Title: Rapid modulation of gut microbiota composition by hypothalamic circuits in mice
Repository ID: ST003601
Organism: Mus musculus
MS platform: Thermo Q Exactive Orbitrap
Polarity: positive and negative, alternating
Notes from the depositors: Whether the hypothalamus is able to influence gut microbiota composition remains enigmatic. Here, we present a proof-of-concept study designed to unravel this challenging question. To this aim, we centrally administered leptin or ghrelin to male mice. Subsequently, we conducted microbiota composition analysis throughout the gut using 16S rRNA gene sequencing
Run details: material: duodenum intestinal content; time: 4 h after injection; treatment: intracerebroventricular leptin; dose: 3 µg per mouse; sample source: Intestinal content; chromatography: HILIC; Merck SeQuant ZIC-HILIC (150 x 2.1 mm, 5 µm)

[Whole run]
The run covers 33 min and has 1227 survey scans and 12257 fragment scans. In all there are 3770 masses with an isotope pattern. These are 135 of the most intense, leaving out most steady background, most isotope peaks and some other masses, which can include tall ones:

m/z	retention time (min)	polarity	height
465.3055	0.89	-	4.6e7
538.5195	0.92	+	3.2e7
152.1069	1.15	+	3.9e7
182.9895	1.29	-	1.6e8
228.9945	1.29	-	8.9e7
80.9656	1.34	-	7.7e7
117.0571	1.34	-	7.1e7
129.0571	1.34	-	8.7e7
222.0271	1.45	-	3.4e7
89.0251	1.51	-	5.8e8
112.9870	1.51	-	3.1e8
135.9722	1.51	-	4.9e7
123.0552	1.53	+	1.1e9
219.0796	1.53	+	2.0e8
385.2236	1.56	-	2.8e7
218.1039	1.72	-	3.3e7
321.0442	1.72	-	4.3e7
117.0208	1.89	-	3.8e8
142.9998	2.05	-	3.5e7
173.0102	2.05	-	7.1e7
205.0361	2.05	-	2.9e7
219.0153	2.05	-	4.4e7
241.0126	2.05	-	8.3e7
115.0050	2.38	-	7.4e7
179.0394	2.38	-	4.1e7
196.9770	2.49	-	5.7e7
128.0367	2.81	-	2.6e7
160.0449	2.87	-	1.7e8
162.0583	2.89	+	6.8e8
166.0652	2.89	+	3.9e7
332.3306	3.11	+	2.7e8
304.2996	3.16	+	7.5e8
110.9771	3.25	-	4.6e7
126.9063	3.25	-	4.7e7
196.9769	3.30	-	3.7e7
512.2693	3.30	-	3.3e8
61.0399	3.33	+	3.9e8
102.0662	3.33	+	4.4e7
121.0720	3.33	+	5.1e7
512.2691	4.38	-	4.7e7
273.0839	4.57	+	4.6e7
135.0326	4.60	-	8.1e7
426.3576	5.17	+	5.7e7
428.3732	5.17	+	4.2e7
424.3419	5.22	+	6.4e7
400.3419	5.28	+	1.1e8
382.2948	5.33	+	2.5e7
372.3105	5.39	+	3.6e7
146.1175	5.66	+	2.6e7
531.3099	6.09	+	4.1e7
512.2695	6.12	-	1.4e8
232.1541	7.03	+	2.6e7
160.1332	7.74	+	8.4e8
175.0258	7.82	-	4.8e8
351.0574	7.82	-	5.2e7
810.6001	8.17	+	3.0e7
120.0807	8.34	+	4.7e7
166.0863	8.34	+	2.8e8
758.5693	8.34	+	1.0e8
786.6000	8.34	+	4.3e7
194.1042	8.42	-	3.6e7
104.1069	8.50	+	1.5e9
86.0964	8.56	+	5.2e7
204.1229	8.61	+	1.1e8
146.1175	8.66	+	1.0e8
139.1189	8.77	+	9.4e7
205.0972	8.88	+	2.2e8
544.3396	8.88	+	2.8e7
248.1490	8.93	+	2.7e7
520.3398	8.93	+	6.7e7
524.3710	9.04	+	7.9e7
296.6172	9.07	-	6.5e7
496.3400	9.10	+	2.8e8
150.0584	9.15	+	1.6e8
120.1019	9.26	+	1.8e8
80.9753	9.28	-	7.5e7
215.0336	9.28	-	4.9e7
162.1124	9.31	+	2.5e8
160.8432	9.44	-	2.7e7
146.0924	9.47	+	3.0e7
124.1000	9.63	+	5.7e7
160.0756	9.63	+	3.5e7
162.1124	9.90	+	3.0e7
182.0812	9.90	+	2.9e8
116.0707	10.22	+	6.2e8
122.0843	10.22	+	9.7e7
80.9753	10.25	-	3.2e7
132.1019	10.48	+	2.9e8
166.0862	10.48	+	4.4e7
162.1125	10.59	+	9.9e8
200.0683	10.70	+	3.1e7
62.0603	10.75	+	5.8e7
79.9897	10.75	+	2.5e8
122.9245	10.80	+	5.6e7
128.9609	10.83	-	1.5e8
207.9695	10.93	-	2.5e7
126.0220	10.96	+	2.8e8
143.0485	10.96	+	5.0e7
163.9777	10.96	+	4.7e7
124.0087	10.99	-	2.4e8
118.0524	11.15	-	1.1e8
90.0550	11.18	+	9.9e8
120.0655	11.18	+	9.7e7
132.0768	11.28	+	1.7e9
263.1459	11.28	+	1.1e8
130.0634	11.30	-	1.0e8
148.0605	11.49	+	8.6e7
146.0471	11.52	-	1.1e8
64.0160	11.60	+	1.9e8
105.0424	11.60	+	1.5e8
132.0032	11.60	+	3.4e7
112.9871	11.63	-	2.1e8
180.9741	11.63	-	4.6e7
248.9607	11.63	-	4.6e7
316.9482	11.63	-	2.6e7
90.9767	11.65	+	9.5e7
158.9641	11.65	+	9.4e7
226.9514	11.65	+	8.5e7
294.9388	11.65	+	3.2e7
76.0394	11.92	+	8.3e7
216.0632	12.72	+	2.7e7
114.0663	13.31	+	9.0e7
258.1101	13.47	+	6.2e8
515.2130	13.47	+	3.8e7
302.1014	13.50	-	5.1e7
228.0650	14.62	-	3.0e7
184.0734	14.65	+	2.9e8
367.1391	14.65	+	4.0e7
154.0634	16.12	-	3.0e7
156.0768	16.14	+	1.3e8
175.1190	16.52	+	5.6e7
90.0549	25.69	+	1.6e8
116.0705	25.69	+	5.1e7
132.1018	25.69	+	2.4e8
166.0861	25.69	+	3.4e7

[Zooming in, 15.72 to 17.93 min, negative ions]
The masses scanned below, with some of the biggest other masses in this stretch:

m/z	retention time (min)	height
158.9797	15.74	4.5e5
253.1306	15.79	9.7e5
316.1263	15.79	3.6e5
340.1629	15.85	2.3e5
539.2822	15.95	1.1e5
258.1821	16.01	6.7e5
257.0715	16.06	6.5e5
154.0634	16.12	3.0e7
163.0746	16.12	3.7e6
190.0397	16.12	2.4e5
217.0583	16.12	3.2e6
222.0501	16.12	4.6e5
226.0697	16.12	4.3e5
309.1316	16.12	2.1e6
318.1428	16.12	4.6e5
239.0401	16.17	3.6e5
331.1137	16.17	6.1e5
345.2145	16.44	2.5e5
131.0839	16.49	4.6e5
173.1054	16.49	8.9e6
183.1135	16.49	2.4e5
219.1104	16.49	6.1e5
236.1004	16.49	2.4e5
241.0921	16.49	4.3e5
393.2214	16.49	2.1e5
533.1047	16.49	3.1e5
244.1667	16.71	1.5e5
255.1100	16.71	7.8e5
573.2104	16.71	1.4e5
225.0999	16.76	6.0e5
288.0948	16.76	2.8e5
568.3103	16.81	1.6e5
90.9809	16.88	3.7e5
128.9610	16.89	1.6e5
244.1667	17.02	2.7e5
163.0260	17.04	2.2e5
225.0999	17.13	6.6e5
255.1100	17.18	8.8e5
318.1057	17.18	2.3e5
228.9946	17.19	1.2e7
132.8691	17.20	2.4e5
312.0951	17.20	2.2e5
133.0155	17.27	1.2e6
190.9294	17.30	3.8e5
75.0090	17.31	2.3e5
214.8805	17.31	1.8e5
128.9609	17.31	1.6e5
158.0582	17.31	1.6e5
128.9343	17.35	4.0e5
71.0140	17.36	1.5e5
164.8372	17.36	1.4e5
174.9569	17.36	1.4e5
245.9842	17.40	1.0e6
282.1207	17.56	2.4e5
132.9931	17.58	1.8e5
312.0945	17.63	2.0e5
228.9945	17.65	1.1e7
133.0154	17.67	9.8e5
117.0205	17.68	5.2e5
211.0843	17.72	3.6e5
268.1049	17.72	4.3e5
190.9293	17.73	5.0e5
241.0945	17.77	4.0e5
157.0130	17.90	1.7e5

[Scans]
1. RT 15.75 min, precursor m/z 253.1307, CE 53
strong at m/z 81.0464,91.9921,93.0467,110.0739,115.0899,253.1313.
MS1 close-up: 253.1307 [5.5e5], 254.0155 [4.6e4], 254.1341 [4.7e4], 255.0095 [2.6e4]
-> Likely formula C11H18N4O3 ([M-H]-, ion C11H17N4O3-). Confidence 0.99.
Structure candidates for C11H18N4O3 [M-H]-, most likely first:
  valylhistidine, CC(C)C(N)C(=O)NC(Cc1cnc[nH]1)C(=O)O (0.48)
  other (0.52)
Fragment ions:
  81.0464: C4H5N2-
  93.0467: C5H5N2-
  253.1313: C11H17N4O3- (precursor)

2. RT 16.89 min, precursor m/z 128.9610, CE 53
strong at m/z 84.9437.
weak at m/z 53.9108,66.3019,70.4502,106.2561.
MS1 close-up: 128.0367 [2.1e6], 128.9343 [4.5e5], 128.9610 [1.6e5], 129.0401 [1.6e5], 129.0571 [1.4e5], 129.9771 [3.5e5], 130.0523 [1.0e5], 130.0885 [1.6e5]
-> Likely inorganic or metal-containing ion. A better scan would help confirm this. Confidence 0.78. The spectrum may be mixed.

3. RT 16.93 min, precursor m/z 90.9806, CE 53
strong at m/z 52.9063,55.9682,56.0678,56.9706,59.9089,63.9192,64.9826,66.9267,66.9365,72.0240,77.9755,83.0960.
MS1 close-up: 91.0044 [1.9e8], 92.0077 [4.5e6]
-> Likely inorganic or metal-containing ion. Confidence 0.65. The spectrum may be mixed.

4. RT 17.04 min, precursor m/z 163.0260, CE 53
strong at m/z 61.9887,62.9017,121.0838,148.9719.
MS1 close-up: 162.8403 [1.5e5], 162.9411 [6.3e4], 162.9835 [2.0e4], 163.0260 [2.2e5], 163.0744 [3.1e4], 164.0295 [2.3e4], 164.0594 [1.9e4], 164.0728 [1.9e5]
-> Best ion formula, uncertain: C6H3N4O2-. Some main peaks are unassigned, so the spectrum may be mixed. The spectrum may be mixed.

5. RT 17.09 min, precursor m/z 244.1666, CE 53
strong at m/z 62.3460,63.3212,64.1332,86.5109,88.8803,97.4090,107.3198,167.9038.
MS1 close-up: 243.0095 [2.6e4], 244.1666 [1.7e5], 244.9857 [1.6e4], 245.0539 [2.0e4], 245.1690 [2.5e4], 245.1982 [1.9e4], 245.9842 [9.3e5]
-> Best ion formula, uncertain: C11H22N3O3-. A better scan would help confirm this. Some main peaks are unassigned, so the spectrum may be mixed.

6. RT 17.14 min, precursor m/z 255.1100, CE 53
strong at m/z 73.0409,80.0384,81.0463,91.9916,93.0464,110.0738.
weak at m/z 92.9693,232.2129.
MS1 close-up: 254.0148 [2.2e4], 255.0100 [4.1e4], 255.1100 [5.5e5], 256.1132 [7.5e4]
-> Likely Thr-His, CC(O)C(N)C(=O)NC(Cc1cnc[nH]1)C(=O)O or a close isomer (C10H16N4O4, [M-H]-). Confidence 0.76.
Fragment ions:
  73.0409: C2H5N2O-
  80.0384: C4H4N2-•
  81.0463: C4H5N2-
  93.0464: C5H5N2-

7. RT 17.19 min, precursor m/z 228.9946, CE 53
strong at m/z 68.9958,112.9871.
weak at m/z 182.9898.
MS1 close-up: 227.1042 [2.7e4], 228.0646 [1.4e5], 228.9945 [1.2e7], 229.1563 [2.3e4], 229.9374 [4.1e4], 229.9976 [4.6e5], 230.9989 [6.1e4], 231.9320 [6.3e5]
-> Best ion formula, uncertain: C4H3F6O4-. Confidence 0.84.
Fragment ions:
  68.9958: CF3-
  182.9898: C3HF6O2- (loss of CH2O2)

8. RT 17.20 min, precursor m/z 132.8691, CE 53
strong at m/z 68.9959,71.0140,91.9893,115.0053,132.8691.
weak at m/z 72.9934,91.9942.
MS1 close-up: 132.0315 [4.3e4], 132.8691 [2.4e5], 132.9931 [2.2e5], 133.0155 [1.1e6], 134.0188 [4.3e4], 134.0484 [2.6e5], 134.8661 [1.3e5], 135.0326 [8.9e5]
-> No annotation. The spectrum may be mixed.

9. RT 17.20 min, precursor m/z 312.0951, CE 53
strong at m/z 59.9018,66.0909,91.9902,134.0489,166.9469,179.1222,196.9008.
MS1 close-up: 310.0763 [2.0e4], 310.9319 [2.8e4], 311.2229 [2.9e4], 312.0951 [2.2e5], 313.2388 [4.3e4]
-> Tentatively Adenosine, Nc1ncnc2c1ncn2C1OC(CO)C(O)C1O or a related isomer (C10H13N5O4, [M+HCOO]-). Some main peaks are unassigned, so the spectrum may be mixed.

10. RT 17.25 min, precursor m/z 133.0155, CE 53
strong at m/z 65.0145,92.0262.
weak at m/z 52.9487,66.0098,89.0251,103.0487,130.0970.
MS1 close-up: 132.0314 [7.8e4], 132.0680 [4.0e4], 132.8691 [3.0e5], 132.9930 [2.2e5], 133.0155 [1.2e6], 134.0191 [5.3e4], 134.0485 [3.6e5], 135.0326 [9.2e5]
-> Best ion formula, uncertain: C5HN4O-. Some main peaks are unassigned, so the spectrum may be mixed.

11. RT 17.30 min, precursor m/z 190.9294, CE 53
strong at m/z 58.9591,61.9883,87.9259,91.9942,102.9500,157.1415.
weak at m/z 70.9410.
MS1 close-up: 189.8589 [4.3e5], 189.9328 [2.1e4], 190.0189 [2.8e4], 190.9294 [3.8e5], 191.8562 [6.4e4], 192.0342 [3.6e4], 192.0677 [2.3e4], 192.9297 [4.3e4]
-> Likely inorganic or metal-containing ion. Confidence 0.80.

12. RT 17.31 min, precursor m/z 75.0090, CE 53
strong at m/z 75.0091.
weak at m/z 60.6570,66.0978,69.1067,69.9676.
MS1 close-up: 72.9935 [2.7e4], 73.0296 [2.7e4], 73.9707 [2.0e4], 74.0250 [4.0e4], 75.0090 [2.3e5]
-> Ion formula C2H3O3-; adduct and structure open. A better scan would help confirm this.

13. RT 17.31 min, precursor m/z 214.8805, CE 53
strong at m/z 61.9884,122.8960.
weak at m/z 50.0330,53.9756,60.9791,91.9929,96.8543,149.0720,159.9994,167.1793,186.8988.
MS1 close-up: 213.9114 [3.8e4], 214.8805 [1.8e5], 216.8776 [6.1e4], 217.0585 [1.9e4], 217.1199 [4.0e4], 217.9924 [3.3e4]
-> Likely inorganic or metal-containing ion. A better scan would help confirm this. Confidence 0.75.

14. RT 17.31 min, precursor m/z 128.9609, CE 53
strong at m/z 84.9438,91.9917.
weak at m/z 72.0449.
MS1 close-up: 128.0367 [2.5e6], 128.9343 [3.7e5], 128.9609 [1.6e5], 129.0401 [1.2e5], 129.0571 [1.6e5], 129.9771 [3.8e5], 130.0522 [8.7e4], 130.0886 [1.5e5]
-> Likely inorganic or metal-containing ion. A better scan would help confirm this. Confidence 0.78. The spectrum may be mixed.

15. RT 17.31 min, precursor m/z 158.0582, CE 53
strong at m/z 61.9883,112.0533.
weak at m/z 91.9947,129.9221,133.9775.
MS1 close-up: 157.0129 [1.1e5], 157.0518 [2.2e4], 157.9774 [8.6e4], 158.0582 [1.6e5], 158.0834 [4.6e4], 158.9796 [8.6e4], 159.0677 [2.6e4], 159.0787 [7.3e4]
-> Best ion formula, uncertain: C3H13NO4P-.

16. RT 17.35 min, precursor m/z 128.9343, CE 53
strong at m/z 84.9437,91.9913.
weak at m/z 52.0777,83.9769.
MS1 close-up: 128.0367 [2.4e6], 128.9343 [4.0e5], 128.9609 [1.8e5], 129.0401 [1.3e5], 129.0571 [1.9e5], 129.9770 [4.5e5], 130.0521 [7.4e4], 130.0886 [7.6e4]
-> Likely inorganic or metal-containing ion. A better scan would help confirm this. Confidence 0.78. The spectrum may be mixed.

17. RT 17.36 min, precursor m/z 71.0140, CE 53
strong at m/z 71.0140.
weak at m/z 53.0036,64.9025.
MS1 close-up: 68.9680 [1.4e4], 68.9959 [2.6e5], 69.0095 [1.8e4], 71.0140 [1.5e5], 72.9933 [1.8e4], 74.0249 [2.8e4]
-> Ion formula C3H3O2-; adduct and structure open. A better scan would help confirm this. Confidence 0.97.
Structure candidates for C3H4O2 [M-H]-, most likely first:
  Acrylic acid, C=CC(=O)O (0.13)
  2-hydroxycyclopropan-1-one, O=C1CC1O (0.05)
  Methyl glyoxal, CC(=O)C=O (0.05)
  2-oxabicyclo[1.1.0]butan-1-ol, OC12CC1O2 (0.04)
  Malondialdehyde, O=CCC=O (0.03)
  other (0.70)
Fragment ions:
  53.0036: C3HO- (loss of H2O)
  71.0140: C3H3O2- (precursor)

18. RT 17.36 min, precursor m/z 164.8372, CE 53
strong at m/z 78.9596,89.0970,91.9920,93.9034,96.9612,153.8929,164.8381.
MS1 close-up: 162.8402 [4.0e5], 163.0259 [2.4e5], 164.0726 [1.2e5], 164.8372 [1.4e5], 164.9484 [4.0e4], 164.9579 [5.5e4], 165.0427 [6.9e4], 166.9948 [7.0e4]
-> Likely inorganic or metal-containing ion. A better scan would help confirm this. Confidence 0.78. The spectrum may be mixed.

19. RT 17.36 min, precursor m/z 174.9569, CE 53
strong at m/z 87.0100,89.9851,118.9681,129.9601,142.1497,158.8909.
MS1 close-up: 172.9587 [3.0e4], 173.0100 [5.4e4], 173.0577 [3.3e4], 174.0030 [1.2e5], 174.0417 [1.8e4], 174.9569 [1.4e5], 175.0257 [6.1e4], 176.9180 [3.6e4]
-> Likely inorganic or metal-containing ion. Confidence 0.65.

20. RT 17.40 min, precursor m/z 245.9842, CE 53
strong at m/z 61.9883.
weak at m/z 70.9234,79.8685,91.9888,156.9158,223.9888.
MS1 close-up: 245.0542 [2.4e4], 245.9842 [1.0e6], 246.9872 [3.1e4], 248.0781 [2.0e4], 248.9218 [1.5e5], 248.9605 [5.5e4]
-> Tentative formulas, best first: C4H9NO7PS- 0.56.

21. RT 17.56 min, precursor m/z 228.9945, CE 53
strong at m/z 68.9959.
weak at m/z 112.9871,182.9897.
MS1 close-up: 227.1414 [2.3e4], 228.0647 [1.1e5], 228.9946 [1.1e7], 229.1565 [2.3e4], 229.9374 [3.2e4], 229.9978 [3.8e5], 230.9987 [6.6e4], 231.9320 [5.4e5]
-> Best ion formula, uncertain: C4H3F6O4-. Confidence 0.84.
Fragment ions:
  68.9959: CF3-
  182.9897: C3HF6O2- (loss of CH2O2)

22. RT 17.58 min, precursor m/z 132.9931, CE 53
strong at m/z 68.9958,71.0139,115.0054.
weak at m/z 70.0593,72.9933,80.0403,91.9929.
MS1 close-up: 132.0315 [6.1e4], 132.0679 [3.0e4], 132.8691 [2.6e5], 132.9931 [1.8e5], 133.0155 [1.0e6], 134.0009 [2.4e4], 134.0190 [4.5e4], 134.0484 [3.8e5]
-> Fragments with one fitting formula: 71.0139 C3H3O2-. The spectrum may be mixed.

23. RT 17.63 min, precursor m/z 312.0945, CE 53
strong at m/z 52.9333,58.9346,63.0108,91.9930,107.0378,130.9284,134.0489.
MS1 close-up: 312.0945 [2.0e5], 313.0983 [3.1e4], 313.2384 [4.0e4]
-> Best ion formula, uncertain: C11H14N5O6-. A better scan would help confirm this. Some main peaks are unassigned, so the spectrum may be mixed.

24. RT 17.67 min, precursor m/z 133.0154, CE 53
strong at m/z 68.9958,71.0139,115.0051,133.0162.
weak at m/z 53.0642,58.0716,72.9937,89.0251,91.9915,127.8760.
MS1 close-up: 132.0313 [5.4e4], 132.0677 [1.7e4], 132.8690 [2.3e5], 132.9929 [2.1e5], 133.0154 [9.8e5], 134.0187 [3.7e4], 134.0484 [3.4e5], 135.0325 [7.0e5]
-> Best ion formula, uncertain: C5HN4O-. A better scan would help confirm this.

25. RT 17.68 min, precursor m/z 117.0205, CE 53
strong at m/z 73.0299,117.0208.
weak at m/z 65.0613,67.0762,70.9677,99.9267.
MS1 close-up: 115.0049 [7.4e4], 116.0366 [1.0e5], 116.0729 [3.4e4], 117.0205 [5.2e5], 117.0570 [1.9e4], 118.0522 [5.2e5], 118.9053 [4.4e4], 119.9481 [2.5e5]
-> Precursor loses CO2 to 73.0299. Fragments with one fitting formula: 73.0299 C3H5O2-.

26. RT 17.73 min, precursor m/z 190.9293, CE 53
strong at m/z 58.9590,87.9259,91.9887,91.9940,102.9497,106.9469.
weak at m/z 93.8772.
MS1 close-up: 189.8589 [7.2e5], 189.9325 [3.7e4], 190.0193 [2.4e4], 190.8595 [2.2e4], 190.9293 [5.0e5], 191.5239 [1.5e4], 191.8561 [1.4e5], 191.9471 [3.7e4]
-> Likely inorganic or metal-containing ion. Confidence 0.80.

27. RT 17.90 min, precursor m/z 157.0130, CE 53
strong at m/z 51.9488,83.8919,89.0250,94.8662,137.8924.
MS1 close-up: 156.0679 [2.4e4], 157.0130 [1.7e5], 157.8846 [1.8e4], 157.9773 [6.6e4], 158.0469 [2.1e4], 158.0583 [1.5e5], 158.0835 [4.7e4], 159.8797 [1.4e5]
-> Likely inorganic or metal-containing ion. Confidence 0.65.

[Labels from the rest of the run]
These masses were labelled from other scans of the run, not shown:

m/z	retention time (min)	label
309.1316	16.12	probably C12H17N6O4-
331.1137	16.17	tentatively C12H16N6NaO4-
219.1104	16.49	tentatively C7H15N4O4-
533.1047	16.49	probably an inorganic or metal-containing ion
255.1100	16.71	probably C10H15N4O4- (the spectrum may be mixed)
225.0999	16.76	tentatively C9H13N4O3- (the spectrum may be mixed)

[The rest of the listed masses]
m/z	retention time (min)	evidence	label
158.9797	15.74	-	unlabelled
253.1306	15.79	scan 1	probably C11H18N4O3 [M-H]-
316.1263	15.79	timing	probably [M+NO3]- of the molecule that gives 253.1306 (C11H18N4O3)
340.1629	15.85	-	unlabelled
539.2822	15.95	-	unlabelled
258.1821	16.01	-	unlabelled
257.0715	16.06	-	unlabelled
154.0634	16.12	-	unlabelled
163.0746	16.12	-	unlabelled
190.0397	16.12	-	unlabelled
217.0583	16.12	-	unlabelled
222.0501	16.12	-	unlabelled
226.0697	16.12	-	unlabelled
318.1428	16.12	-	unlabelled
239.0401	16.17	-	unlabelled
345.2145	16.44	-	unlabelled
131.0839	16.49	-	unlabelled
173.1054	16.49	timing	probably [M-H]- of the molecule that gives 219.1104 (tentatively C6H14N4O2)
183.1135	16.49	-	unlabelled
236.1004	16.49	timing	probably [M+NO3]- of the molecule that gives 219.1104 (tentatively C6H14N4O2)
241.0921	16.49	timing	probably [M-H+HCOONa]- of the molecule that gives 219.1104 (tentatively C6H14N4O2)
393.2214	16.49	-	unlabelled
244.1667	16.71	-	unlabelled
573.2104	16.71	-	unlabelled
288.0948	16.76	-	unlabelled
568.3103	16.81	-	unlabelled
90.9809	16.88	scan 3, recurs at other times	probably an inorganic or metal-containing ion (perhaps background, or a peak's tail)
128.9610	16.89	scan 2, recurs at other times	probably an inorganic or metal-containing ion (perhaps background, or a peak's tail)
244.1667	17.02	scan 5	tentatively C11H22N3O3- (the spectrum may be mixed)
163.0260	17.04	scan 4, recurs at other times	tentatively C6H3N4O2- (the spectrum may be mixed) (perhaps background, or a peak's tail)
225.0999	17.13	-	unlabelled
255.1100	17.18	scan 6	likely Thr-His or an isomer, C10H16N4O4 [M-H]-
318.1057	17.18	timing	probably [M+NO3]- of the molecule that gives 255.1100 (likely Thr-His or an isomer)
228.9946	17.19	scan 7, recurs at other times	tentatively C4H3F6O4- (perhaps background, or a peak's tail)
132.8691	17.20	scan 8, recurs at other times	unlabelled (perhaps background, or a peak's tail)
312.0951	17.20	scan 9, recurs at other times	tentatively Adenosine or an isomer, C10H13N5O4 [M+HCOO]- (the spectrum may be mixed) (perhaps background, or a peak's tail)
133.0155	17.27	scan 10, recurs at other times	tentatively C5HN4O- (the spectrum may be mixed) (perhaps background, or a peak's tail)
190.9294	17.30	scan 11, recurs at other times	probably an inorganic or metal-containing ion (perhaps background, or a peak's tail)
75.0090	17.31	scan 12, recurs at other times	probably C2H3O3- (perhaps background, or a peak's tail)
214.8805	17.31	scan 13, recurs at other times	probably an inorganic or metal-containing ion (perhaps background, or a peak's tail)
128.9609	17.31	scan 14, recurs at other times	probably an inorganic or metal-containing ion (perhaps background, or a peak's tail)
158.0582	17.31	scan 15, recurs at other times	tentatively C3H13NO4P- (perhaps background, or a peak's tail)
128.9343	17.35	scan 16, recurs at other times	probably an inorganic or metal-containing ion (perhaps background, or a peak's tail)
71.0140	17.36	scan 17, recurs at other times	probably C3H3O2- (perhaps background, or a peak's tail)
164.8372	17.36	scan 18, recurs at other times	probably an inorganic or metal-containing ion (perhaps background, or a peak's tail)
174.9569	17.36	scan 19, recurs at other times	probably an inorganic or metal-containing ion (perhaps background, or a peak's tail)
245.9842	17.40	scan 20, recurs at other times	unlabelled (perhaps background, or a peak's tail)
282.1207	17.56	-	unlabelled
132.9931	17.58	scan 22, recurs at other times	unlabelled (perhaps background, or a peak's tail)
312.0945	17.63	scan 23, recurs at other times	tentatively C11H14N5O6- (the spectrum may be mixed) (perhaps background, or a peak's tail)
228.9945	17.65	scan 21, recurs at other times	tentatively C4H3F6O4- (perhaps background, or a peak's tail)
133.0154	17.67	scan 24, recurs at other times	tentatively C5HN4O- (perhaps background, or a peak's tail)
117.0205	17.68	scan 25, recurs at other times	unlabelled (perhaps background, or a peak's tail)
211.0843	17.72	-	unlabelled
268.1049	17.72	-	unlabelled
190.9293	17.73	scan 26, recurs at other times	probably an inorganic or metal-containing ion (perhaps background, or a peak's tail)
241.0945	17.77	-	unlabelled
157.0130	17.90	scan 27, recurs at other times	probably an inorganic or metal-containing ion (perhaps background, or a peak's tail)

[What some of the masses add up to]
- At 15.79 min, 2 masses probably come from one molecule, C11H18N4O3: 253.1306 [M-H]- and 316.1263 [M+NO3]-.
- At 16.49 min, 4 masses probably come from one molecule, C6H14N4O2: 219.1104 [M+HCOO]-, 173.1054 [M-H]-, 236.1004 [M+NO3]- and 241.0921 [M-H+HCOONa]-.
- At 17.18 min, 2 masses probably come from one molecule, likely Thr-His or an isomer (C10H16N4O4): 255.1100 [M-H]- and 318.1057 [M+NO3]-.